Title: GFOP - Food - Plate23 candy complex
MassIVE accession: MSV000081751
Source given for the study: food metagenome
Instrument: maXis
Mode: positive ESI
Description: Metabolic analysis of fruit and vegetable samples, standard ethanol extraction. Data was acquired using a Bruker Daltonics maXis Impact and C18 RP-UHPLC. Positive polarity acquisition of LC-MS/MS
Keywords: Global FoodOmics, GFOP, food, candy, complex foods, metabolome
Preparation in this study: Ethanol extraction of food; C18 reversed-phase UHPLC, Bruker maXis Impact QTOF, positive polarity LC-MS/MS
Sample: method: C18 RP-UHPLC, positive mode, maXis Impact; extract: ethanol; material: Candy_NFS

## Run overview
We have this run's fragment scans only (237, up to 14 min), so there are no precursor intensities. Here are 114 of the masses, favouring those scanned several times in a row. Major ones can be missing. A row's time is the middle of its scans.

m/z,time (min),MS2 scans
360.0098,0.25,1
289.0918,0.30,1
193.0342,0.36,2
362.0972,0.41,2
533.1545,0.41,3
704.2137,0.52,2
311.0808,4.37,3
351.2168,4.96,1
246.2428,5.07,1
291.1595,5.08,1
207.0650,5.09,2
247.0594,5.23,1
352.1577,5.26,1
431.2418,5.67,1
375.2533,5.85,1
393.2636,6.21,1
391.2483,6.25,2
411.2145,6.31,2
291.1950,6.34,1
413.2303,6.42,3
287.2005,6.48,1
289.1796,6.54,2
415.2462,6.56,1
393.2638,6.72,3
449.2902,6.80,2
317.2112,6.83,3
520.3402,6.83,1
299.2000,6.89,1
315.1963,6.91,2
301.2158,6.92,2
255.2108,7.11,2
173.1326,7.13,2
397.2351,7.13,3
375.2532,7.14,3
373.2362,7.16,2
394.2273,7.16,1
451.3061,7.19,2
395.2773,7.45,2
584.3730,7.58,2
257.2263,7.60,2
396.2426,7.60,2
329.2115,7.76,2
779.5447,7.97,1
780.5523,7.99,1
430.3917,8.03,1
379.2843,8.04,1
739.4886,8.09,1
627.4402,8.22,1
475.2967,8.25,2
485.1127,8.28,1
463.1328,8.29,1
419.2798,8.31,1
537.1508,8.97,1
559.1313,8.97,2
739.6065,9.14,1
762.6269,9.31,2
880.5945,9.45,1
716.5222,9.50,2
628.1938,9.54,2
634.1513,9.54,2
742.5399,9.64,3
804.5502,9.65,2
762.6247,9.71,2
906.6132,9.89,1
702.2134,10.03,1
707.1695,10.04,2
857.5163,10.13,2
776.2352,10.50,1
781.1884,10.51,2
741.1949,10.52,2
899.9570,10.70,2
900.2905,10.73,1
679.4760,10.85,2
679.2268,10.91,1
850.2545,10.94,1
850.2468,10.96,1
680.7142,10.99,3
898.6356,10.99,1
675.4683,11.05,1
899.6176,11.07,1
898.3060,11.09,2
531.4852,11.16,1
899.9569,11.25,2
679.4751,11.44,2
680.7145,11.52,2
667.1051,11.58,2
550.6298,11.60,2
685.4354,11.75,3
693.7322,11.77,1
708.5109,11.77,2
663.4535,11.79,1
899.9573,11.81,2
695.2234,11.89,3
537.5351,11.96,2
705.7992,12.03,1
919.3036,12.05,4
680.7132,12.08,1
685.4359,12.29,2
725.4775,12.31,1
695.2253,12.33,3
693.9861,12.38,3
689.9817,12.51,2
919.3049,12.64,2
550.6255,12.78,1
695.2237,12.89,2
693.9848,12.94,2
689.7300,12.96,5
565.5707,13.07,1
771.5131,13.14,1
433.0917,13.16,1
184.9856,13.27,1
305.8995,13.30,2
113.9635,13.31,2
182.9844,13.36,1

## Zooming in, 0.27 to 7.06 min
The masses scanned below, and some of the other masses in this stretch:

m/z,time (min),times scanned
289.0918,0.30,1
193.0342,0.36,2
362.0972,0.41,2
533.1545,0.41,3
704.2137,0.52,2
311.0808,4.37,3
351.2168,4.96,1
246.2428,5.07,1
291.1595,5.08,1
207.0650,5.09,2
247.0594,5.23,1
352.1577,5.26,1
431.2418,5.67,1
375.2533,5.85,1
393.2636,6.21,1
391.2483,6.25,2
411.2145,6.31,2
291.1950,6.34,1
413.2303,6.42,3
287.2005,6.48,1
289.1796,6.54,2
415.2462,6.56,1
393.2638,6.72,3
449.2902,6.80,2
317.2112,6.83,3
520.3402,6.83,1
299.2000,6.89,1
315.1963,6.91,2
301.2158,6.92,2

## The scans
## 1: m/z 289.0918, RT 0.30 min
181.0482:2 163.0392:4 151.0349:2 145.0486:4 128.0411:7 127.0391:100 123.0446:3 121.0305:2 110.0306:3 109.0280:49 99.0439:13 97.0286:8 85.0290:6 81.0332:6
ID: Ion formula C12H17O8+; adduct and structure open. Estimated probability 1.00.
Fragment ions: m/z 145.0486 C6H9O4+ (loss of C6H8O4) | m/z 127.0391 C6H7O3+ (loss of C6H10O5) | m/z 109.0280 C6H5O2+ (loss of C6H12O6) | m/z 99.0439 C5H7O2+ (loss of C7H10O6) | m/z 97.0286 C5H5O2+ (loss of C7H12O6) | m/z 85.0290 C4H5O2+ | m/z 81.0332 C5H5O+

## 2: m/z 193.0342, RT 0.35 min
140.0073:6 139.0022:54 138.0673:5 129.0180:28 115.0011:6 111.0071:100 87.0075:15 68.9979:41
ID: Level 2: Citric acid | C6H8O7 | [M+H]+ | O=C(O)CC(O)(CC(=O)O)C(=O)O. Class: Organic acids and derivatives > Carboxylic acids and derivatives.
Fragment ions: m/z 129.0180 C5H5O4+ (loss of CH2O2 + H2O) | m/z 111.0071 C5H3O3+ | m/z 87.0075 C3H3O3+ (loss of C3H6O4) | m/z 68.9979 C3HO2+ (loss of C3H8O5)

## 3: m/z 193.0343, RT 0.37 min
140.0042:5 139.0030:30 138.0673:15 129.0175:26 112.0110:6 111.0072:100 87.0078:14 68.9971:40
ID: [M+H]+, C6H8O7, O=C(O)C(O)(CC(=O)O)CC(=O)O, Citric acid [level 2]. (Organic acids and derivatives > Carboxylic acids and derivatives).
Fragment ions: m/z 129.0175 C5H5O4+ (loss of CH2O2 + H2O) | m/z 111.0072 C5H3O3+ | m/z 87.0078 C3H3O3+ (loss of C3H6O4) | m/z 68.9971 C3HO2+ (loss of C3H8O5)

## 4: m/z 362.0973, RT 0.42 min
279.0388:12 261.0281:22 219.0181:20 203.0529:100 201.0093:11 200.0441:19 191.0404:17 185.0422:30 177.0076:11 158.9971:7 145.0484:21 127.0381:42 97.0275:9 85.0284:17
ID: Losses from the precursor: C6H10O5 to 200.0441. Fragments with one fitting formula: 85.0284 C4H5O2+.

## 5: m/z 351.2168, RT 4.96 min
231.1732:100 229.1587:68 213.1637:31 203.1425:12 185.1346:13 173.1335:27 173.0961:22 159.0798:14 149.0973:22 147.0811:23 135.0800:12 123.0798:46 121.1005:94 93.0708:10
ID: C20H31O5+; most likely C20H30O5 as [M+H]+. No structure assigned. Estimated probability 0.91.
Ranked candidates for C20H30O5 [M+H]+: CC(=O)OC1OC=C2C(OC(C)=O)C(C)C3C(C)(C)CCCC3(C)C21: 10% | something else: 90%
Fragment ions: m/z 231.1732 C16H23O+ (loss of C4H8O4) | m/z 229.1587 C16H21O+ (loss of C4H10O4) | m/z 213.1637 C16H21+ (loss of C4H10O5) | m/z 203.1425 C14H19O+ (loss of C6H12O4) | m/z 173.0961 C12H13O+ (loss of C8H18O4) | m/z 159.0798 C11H11O+ (loss of C9H20O4) | m/z 147.0811 C10H11O+ | m/z 135.0800 C9H11O+ | m/z 123.0798 C8H11O+ | m/z 121.1005 C9H13+

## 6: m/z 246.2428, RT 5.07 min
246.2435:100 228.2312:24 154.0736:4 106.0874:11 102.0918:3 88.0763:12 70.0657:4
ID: Ion formula C14H32NO2+; adduct and structure open. Estimated probability 1.00.
Fragment ions: m/z 246.2435 C14H32NO2+ precursor | m/z 228.2312 C14H30NO+ (loss of H2O)

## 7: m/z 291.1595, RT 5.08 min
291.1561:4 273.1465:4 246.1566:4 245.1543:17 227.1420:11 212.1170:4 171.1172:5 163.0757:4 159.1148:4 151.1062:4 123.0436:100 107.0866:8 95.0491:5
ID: C17H23O4+; most likely C17H22O4 as [M+H]+. No structure assigned. Estimated probability 0.92.
Ranked candidates for C17H22O4 [M+H]+: CC1(C(=O)O)CCCC2(C)C3CCC(=O)C=C3C(=O)CC12: 10% | something else: 90%
Fragment ions: m/z 291.1561 C17H23O4+ precursor | m/z 245.1543 C16H21O2+ (loss of CH2O2) | m/z 227.1420 C16H19O+ (loss of CH2O2 + H2O) | m/z 171.1172 C13H15+ (loss of C4H8O4) | m/z 123.0436 C7H7O2+ (loss of C10H16O2) | m/z 95.0491 C6H7O+ (loss of C11H16O3)

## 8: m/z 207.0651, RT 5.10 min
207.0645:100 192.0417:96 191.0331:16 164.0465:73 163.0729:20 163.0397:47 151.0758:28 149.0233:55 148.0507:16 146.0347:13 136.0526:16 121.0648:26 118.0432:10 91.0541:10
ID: Citropten, C11H10O4, [M+H]+, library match (level 2). SMILES COc1cc(OC)c2ccc(=O)oc2c1. (Phenylpropanoids and polyketides / Coumarins and derivatives).
Fragment ions: m/z 207.0645 C11H11O4+ precursor | m/z 192.0417 C10H8O4+• | m/z 191.0331 C10H7O4+ (loss of CH4) | m/z 164.0465 C9H8O3+• | m/z 163.0397 C9H7O3+ (loss of C2H4O) | m/z 151.0758 C9H11O2+ (loss of C2O2) | m/z 149.0233 C8H5O3+ (loss of C3H6O) | m/z 148.0507 C9H8O2+• | m/z 136.0526 C8H8O2+• | m/z 121.0648 C8H9O+ (loss of C3H2O3)

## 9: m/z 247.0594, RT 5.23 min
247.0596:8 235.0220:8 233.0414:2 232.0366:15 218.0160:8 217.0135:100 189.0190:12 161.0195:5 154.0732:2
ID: Putatively Isopimpinellin (C13H10O5, [M+H]+): COc1c2ccoc2c(OC)c2oc(=O)ccc12. Compound class: Phenylpropanoids and polyketides > Coumarins and derivatives.
Fragment ions: m/z 247.0596 C13H11O5+ precursor | m/z 232.0366 C12H8O5+•

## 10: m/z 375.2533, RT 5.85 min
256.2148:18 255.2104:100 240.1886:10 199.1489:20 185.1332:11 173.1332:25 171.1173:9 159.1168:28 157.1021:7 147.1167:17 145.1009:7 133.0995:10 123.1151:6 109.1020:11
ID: C23H35O4+; most likely C23H34O4 as [M+H]+. No structure assigned. Estimated probability 0.77. Likely class: Steroids and steroid derivatives.
Fragment ions: m/z 255.2104 C19H27+ (loss of C4H8O4) | m/z 199.1489 C15H19+ (loss of C8H16O4) | m/z 185.1332 C14H17+ (loss of C9H18O4) | m/z 173.1332 C13H17+ | m/z 171.1173 C13H15+ | m/z 159.1168 C12H15+ | m/z 147.1167 C11H15+ | m/z 145.1009 C11H13+

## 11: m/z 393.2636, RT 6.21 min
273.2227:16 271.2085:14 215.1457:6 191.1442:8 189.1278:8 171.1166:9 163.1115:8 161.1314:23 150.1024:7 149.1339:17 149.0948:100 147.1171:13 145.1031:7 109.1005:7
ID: Ion formula C23H37O5+; adduct and structure open.

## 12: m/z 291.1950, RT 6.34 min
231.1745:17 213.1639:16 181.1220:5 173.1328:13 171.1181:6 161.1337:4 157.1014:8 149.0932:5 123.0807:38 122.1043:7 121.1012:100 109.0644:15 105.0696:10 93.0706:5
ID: C18H27O3+; most likely C18H26O3 as [M+H]+. No structure assigned. Estimated probability 0.89.
Ranked candidates for C18H26O3 [M+H]+: COC(=O)C1(C)CCCC2(C)C3CCC(=O)C=C3CCC12: 28% | COC(=O)C1(C)CCCC2(C)C3=CC(=O)CCC3CCC12: 6% | C=C1CCC2C(C(=O)OC)CCCC2(C)C1C=CC(C)=O: 5% | something else: 61%
Fragment ions: m/z 231.1745 C16H23O+ (loss of C2H4O2) | m/z 213.1639 C16H21+ (loss of C2H6O3) | m/z 181.1220 C11H17O2+ (loss of C7H10O) | m/z 173.1328 C13H17+ (loss of C5H10O3) | m/z 157.1014 C12H13+ (loss of C6H14O3) | m/z 123.0807 C8H11O+ (loss of C10H16O2) | m/z 121.1012 C9H13+ (loss of C9H14O3) | m/z 109.0644 C7H9O+ (loss of C11H18O2) | m/z 105.0696 C8H9+ (loss of C10H18O3) | m/z 93.0706 C7H9+ (loss of C11H18O3)

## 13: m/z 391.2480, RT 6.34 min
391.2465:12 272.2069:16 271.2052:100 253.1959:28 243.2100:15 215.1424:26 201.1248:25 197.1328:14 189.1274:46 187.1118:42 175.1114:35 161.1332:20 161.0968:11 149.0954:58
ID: C23H35O5+; most likely C23H34O5 as [M+H]+. No structure assigned. Estimated probability 0.71. Likely class: Prenol lipids.
Fragment ions: m/z 391.2465 C23H35O5+ precursor | m/z 271.2052 C19H27O+ (loss of C4H8O4) | m/z 253.1959 C19H25+ (loss of C4H10O5) | m/z 243.2100 C18H27+ (loss of C5H8O5) | m/z 215.1424 C15H19O+ (loss of C8H16O4) | m/z 197.1328 C15H17+ (loss of C8H18O5) | m/z 189.1274 C13H17O+ | m/z 187.1118 C13H15O+ | m/z 175.1114 C12H15O+ | m/z 161.1332 C12H17+ | m/z 149.0954 C10H13O+

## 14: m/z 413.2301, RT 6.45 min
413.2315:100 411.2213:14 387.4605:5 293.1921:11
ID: Ion formula probably C23H34NaO5+. A better scan would help confirm this.

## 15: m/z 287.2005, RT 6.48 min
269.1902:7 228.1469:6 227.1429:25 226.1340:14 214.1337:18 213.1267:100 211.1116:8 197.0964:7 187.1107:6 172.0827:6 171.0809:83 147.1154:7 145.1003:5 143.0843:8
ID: C19H27O2+; most likely C19H26O2 as [M+H]+. No structure assigned. Estimated probability 0.85.
Ranked candidates for C19H26O2 [M+H]+: 1,12-dihydroxy-20-norabieta-5(10),8,11,13-tetraene, CC(C)c1cc2c(cc1O)C1=C(CC2)C(C)(C)CCC1O: 6% | COc1cc2c(cc1C(C)C)C=C1C(C)(O)CCCC12C: 5% | something else: 89%
Fragment ions: m/z 269.1902 C19H25O+ (loss of H2O) | m/z 227.1429 C16H19O+ (loss of C3H8O) | m/z 226.1340 C16H18O+• | m/z 214.1337 C15H18O+• | m/z 213.1267 C15H17O+ (loss of C4H10O) | m/z 187.1107 C13H15O+ (loss of C6H12O) | m/z 171.0809 C12H11O+ (loss of C7H16O) | m/z 145.1003 C11H13+ (loss of C8H14O2)

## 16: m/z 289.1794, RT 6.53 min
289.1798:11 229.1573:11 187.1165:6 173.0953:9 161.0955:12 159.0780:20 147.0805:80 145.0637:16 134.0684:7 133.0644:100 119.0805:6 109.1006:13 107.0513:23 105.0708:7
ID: Ion formula C18H25O3+; adduct and structure open. Estimated probability 0.98.
Ranked candidates for C18H24O3 [M+H]+: COC(=O)C1(C)CCCC2(C)c3cc(O)ccc3CCC12: 16% | Estriol, CC12CCC3c4ccc(O)cc4CCC3C1CC(O)C2O: 15% | COC(=O)C1(C)CCC2c3ccc(O)cc3CCC2C1C: 8% | COC(=O)C1(C)CCCC2(C)c3cc(OC)ccc3CC12: 3% | COC(=O)C1(C)CCCC2(C)c3ccc(O)cc3CCC12: 3% | something else: 55%
Fragment ions: m/z 289.1798 C18H25O3+ precursor | m/z 229.1573 C16H21O+ (loss of C2H4O2) | m/z 173.0953 C12H13O+ (loss of C6H12O2) | m/z 161.0955 C11H13O+ (loss of C7H12O2) | m/z 147.0805 C10H11O+ (loss of C8H14O2) | m/z 145.0637 C10H9O+ (loss of C8H16O2) | m/z 133.0644 C9H9O+ (loss of C9H16O2) | m/z 109.1006 C8H13+ (loss of C10H12O3)

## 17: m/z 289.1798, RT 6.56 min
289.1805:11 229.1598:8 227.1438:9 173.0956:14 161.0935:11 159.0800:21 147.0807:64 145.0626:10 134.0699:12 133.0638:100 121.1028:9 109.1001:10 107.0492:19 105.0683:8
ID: Ion formula C18H25O3+; adduct and structure open. Estimated probability 0.98.
Ranked candidates for C18H24O3 [M+H]+: COC(=O)C1(C)CCCC2(C)c3cc(O)ccc3CCC12: 16% | Estriol, CC12CCC3c4ccc(O)cc4CCC3C1CC(O)C2O: 15% | COC(=O)C1(C)CCC2c3ccc(O)cc3CCC2C1C: 8% | COC(=O)C1(C)CCCC2(C)c3cc(OC)ccc3CC12: 3% | COC(=O)C1(C)CCCC2(C)c3ccc(O)cc3CCC12: 3% | something else: 55%
Fragment ions: m/z 289.1805 C18H25O3+ precursor | m/z 227.1438 C16H19O+ (loss of C2H6O2) | m/z 173.0956 C12H13O+ (loss of C6H12O2) | m/z 159.0800 C11H11O+ (loss of C7H14O2) | m/z 147.0807 C10H11O+ (loss of C8H14O2) | m/z 133.0638 C9H9O+ (loss of C9H16O2) | m/z 109.1001 C8H13+ (loss of C10H12O3) | m/z 107.0492 C7H7O+ (loss of C11H18O2)

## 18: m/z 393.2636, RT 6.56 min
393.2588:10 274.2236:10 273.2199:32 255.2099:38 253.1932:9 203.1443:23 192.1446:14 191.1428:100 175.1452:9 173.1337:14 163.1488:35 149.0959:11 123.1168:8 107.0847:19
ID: C23H37O5+; most likely C23H36O5 as [M+H]+. No structure assigned. A better scan would help confirm this. Estimated probability 0.91.
Fragment ions: m/z 393.2588 C23H37O5+ precursor | m/z 273.2199 C19H29O+ (loss of C4H8O4) | m/z 255.2099 C19H27+ (loss of C4H10O5) | m/z 191.1428 C13H19O+ | m/z 163.1488 C12H19+ | m/z 149.0959 C10H13O+ | m/z 123.1168 C9H15+ | m/z 107.0847 C8H11+

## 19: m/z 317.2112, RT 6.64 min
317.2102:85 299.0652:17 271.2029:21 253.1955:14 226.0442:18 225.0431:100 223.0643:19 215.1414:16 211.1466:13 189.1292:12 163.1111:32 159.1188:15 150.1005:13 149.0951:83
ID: C20H29O3+; most likely C20H28O3 as [M+H]+. No structure assigned.

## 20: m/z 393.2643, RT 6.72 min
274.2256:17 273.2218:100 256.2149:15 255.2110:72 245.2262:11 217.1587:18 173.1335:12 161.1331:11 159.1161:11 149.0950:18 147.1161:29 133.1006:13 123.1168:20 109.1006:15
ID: C23H37O5+; most likely C23H36O5 as [M+H]+. No structure assigned. Estimated probability 0.96.
Fragment ions: m/z 273.2218 C19H29O+ (loss of C4H8O4) | m/z 255.2110 C19H27+ (loss of C4H10O5) | m/z 245.2262 C18H29+ (loss of C5H8O5) | m/z 217.1587 C15H21O+ (loss of C8H16O4) | m/z 161.1331 C12H17+ | m/z 159.1161 C12H15+ | m/z 149.0950 C10H13O+ | m/z 147.1161 C11H15+ | m/z 133.1006 C10H13+ | m/z 123.1168 C9H15+ | m/z 109.1006 C8H13+

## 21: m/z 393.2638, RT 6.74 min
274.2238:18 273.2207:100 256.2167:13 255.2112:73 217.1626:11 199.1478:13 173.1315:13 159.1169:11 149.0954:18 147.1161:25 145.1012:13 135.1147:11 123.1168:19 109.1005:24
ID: C23H37O5+; most likely C23H36O5 as [M+H]+. No structure assigned. Estimated probability 0.96.
Fragment ions: m/z 273.2207 C19H29O+ (loss of C4H8O4) | m/z 255.2112 C19H27+ (loss of C4H10O5) | m/z 199.1478 C15H19+ (loss of C8H18O5) | m/z 173.1315 C13H17+ | m/z 159.1169 C12H15+ | m/z 149.0954 C10H13O+ | m/z 147.1161 C11H15+ | m/z 145.1012 C11H13+ | m/z 123.1168 C9H15+ | m/z 109.1005 C8H13+

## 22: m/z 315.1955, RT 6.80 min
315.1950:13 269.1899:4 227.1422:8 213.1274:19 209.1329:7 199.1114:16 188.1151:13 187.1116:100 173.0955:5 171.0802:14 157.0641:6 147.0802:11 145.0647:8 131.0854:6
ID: [M+H]+, C20H26O3, CC(C)c1ccc2c(c1)C(=O)CC1C(C)(C(=O)O)CCCC21C, 1,4a-dimethyl-9-oxo-7-propan-2-yl-3,4,10,10a-tetrahydro-2H-phenanthrene-1-carboxylic acid [level 2]. Belongs to Prenol lipids.
Fragment ions: m/z 315.1950 C20H27O3+ precursor | m/z 269.1899 C19H25O+ (loss of CH2O2) | m/z 227.1422 C16H19O+ (loss of C4H8O2) | m/z 213.1274 C15H17O+ (loss of C5H10O2) | m/z 209.1329 C16H17+ (loss of C4H10O3) | m/z 199.1114 C14H15O+ (loss of C6H12O2) | m/z 187.1116 C13H15O+ (loss of C7H12O2) | m/z 173.0955 C12H13O+ (loss of C8H14O2) | m/z 171.0802 C12H11O+ (loss of C8H16O2) | m/z 157.0641 C11H9O+ (loss of C9H18O2) | m/z 147.0802 C10H11O+ (loss of C10H16O2) | m/z 145.0647 C10H9O+ (loss of C10H18O2) | m/z 131.0854 C10H11+ (loss of C10H16O3)

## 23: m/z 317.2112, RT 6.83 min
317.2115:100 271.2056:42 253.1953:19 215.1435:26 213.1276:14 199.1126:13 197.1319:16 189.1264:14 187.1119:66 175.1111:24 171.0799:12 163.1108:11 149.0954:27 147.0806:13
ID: Ion formula C20H29O3+; adduct and structure open. Estimated probability 1.00. Likely class: Prenol lipids.
Fragment ions: m/z 317.2115 C20H29O3+ precursor | m/z 271.2056 C19H27O+ (loss of CH2O2) | m/z 253.1953 C19H25+ (loss of CH2O2 + H2O) | m/z 215.1435 C15H19O+ (loss of C5H10O2) | m/z 213.1276 C15H17O+ (loss of C5H12O2) | m/z 199.1126 C14H15O+ (loss of C6H14O2) | m/z 197.1319 C15H17+ (loss of C5H12O3) | m/z 189.1264 C13H17O+ (loss of C7H12O2) | m/z 187.1119 C13H15O+ (loss of C7H14O2) | m/z 175.1111 C12H15O+ (loss of C8H14O2) | m/z 171.0799 C12H11O+ (loss of C8H18O2) | m/z 163.1108 C11H15O+ (loss of C9H14O2) | m/z 149.0954 C10H13O+ (loss of C10H16O2) | m/z 147.0806 C10H11O+ (loss of C10H18O2)

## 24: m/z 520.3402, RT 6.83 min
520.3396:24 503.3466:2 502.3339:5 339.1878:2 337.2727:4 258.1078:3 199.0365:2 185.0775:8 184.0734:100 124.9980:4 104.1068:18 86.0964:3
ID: Lipid: LPC 18:2 (C26H50NO7P, [M+H]+).
Fragment ions: m/z 520.3396 C26H51NO7P+ precursor | m/z 337.2727 C21H37O3+ (loss of C5H14NO4P) | m/z 184.0734 C5H15NO4P+ | m/z 104.1068 C5H14NO+

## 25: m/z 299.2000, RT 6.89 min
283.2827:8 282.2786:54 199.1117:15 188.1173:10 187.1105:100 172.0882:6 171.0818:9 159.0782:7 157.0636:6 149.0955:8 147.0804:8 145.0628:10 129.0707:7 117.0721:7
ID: Ion formula C20H27O2+; adduct and structure open. Estimated probability 0.92.
Fragment ions: m/z 199.1117 C14H15O+ (loss of C6H12O) | m/z 187.1105 C13H15O+ (loss of C7H12O) | m/z 157.0636 C11H9O+ (loss of C9H18O) | m/z 149.0955 C10H13O+ (loss of C10H14O) | m/z 147.0804 C10H11O+ (loss of C10H16O)

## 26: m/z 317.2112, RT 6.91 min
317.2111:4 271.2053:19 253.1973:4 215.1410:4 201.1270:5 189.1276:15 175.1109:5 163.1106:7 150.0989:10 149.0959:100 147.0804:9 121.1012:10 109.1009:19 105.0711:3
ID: C20H29O3+; most likely C20H28O3 as [M+H]+. No structure assigned. Estimated probability 0.97. Likely class: Prenol lipids.
Ranked candidates for C20H28O3 [M+H]+: CC(C)C1C=CC2=C(CCC3C(C)(C(=O)O)CCCC23C)C1=O: 44% | C=CC1(C)CC2CCC3C(C)(C(=O)O)CCCC3(C)C2=CC1=O: 13% | CC(C)C1=CC2=CCC3C(C)(C(=O)O)CCCC3(C)C2CC1=O: 11% | C=C1C(=O)C23CCC1CC2C1(C)CCCC(C)(C(=O)O)C1CC3: 7% | CC1=CC23CCC4C(C)(C(=O)O)CCCC4(C)C2CC1C(=O)C3: 4% | something else: 21%
Fragment ions: m/z 317.2111 C20H29O3+ precursor | m/z 271.2053 C19H27O+ (loss of CH2O2) | m/z 201.1270 C14H17O+ (loss of C6H12O2) | m/z 189.1276 C13H17O+ (loss of C7H12O2) | m/z 175.1109 C12H15O+ (loss of C8H14O2) | m/z 163.1106 C11H15O+ (loss of C9H14O2) | m/z 149.0959 C10H13O+ (loss of C10H16O2) | m/z 147.0804 C10H11O+ (loss of C10H18O2) | m/z 121.1012 C9H13+ (loss of C11H16O3) | m/z 109.1009 C8H13+

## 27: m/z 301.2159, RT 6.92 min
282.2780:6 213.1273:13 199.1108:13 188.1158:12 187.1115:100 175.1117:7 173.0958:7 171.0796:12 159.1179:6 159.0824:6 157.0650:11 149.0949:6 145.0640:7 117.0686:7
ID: C20H29O2+; most likely C20H28O2 as [M+H]+. No structure assigned. Estimated probability 0.85. Likely class: Prenol lipids.
Ranked candidates for C20H28O2 [M+H]+: 7-oxodehydroabietinol, CC(C)c1ccc2c(c1)C(=O)CC1C(C)(CO)CCCC21C: 24% | something else: 76%
Fragment ions: m/z 213.1273 C15H17O+ (loss of C5H12O) | m/z 199.1108 C14H15O+ (loss of C6H14O) | m/z 187.1115 C13H15O+ (loss of C7H14O) | m/z 175.1117 C12H15O+ (loss of C8H14O) | m/z 173.0958 C12H13O+ (loss of C8H16O) | m/z 171.0796 C12H11O+ (loss of C8H18O) | m/z 157.0650 C11H9O+ (loss of C9H20O) | m/z 149.0949 C10H13O+ (loss of C10H16O) | m/z 145.0640 C10H9O+ (loss of C10H20O)

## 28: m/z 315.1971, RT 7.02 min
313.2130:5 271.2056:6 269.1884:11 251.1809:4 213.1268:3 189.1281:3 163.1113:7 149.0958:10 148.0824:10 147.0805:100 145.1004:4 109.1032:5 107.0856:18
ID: C20H27O3+; most likely C20H26O3 as [M+H]+. No structure assigned. Estimated probability 0.76.
Ranked candidates for C20H26O3 [M+H]+: CC(C)c1ccc2c(c1)C(=O)CC1C(C)(C(=O)O)CCCC21C: 30% | C=C(C)c1ccc2c(c1)CCC1C(C)(CCCC1(C)C(=O)O)O2: 4% | 12-Oxograndiflorenic acid, C=C1CC23CCC4C(C)(C(=O)O)CCCC4(C)C2=CC(=O)C1C3: 3% | something else: 63%
Fragment ions: m/z 271.2056 C19H27O+ (loss of CO2) | m/z 269.1884 C19H25O+ (loss of CH2O2) | m/z 163.1113 C11H15O+ (loss of C9H12O2) | m/z 149.0958 C10H13O+ (loss of C10H14O2) | m/z 147.0805 C10H11O+ (loss of C10H16O2) | m/z 145.1004 C11H13+ (loss of C9H14O3) | m/z 107.0856 C8H11+

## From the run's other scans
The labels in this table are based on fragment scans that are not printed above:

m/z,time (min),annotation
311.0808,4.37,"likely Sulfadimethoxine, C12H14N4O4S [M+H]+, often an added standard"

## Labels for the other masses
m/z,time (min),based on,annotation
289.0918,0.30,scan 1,C12H17O8+
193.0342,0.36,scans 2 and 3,"putatively Citric acid, C6H8O7 [M+H]+"
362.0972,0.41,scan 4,not assigned
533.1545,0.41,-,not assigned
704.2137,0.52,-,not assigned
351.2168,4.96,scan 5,probably C20H30O5 [M+H]+
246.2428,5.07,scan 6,C14H32NO2+
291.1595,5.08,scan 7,probably C17H22O4 [M+H]+
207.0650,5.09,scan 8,"putatively Citropten, C11H10O4 [M+H]+"
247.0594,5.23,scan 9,"putatively Isopimpinellin, C13H10O5 [M+H]+"
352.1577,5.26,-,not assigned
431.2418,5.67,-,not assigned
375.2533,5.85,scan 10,probably C23H34O4 [M+H]+
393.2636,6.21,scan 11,probably C23H37O5+
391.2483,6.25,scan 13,probably C23H34O5 [M+H]+
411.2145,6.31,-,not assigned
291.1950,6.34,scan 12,probably C18H26O3 [M+H]+
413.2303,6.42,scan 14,tentatively C23H34NaO5+
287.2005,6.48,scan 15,probably C19H26O2 [M+H]+
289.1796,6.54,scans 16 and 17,C18H25O3+
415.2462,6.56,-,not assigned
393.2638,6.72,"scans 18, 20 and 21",probably C23H36O5 [M+H]+
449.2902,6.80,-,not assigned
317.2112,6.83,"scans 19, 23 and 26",probably C20H28O3 [M+H]+
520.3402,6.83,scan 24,"LPC 18:2, C26H50NO7P [M+H]+"
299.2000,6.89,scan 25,C20H27O2+
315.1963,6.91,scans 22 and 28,"putatively 1,4a-dimethyl-9-oxo-7-propan-2-yl-3,4,10,10a-tetrahydro-2H-phenanthrene-1-carboxylic acid, C20H26O3 [M+H]+"
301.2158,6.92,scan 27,probably C20H28O2 [M+H]+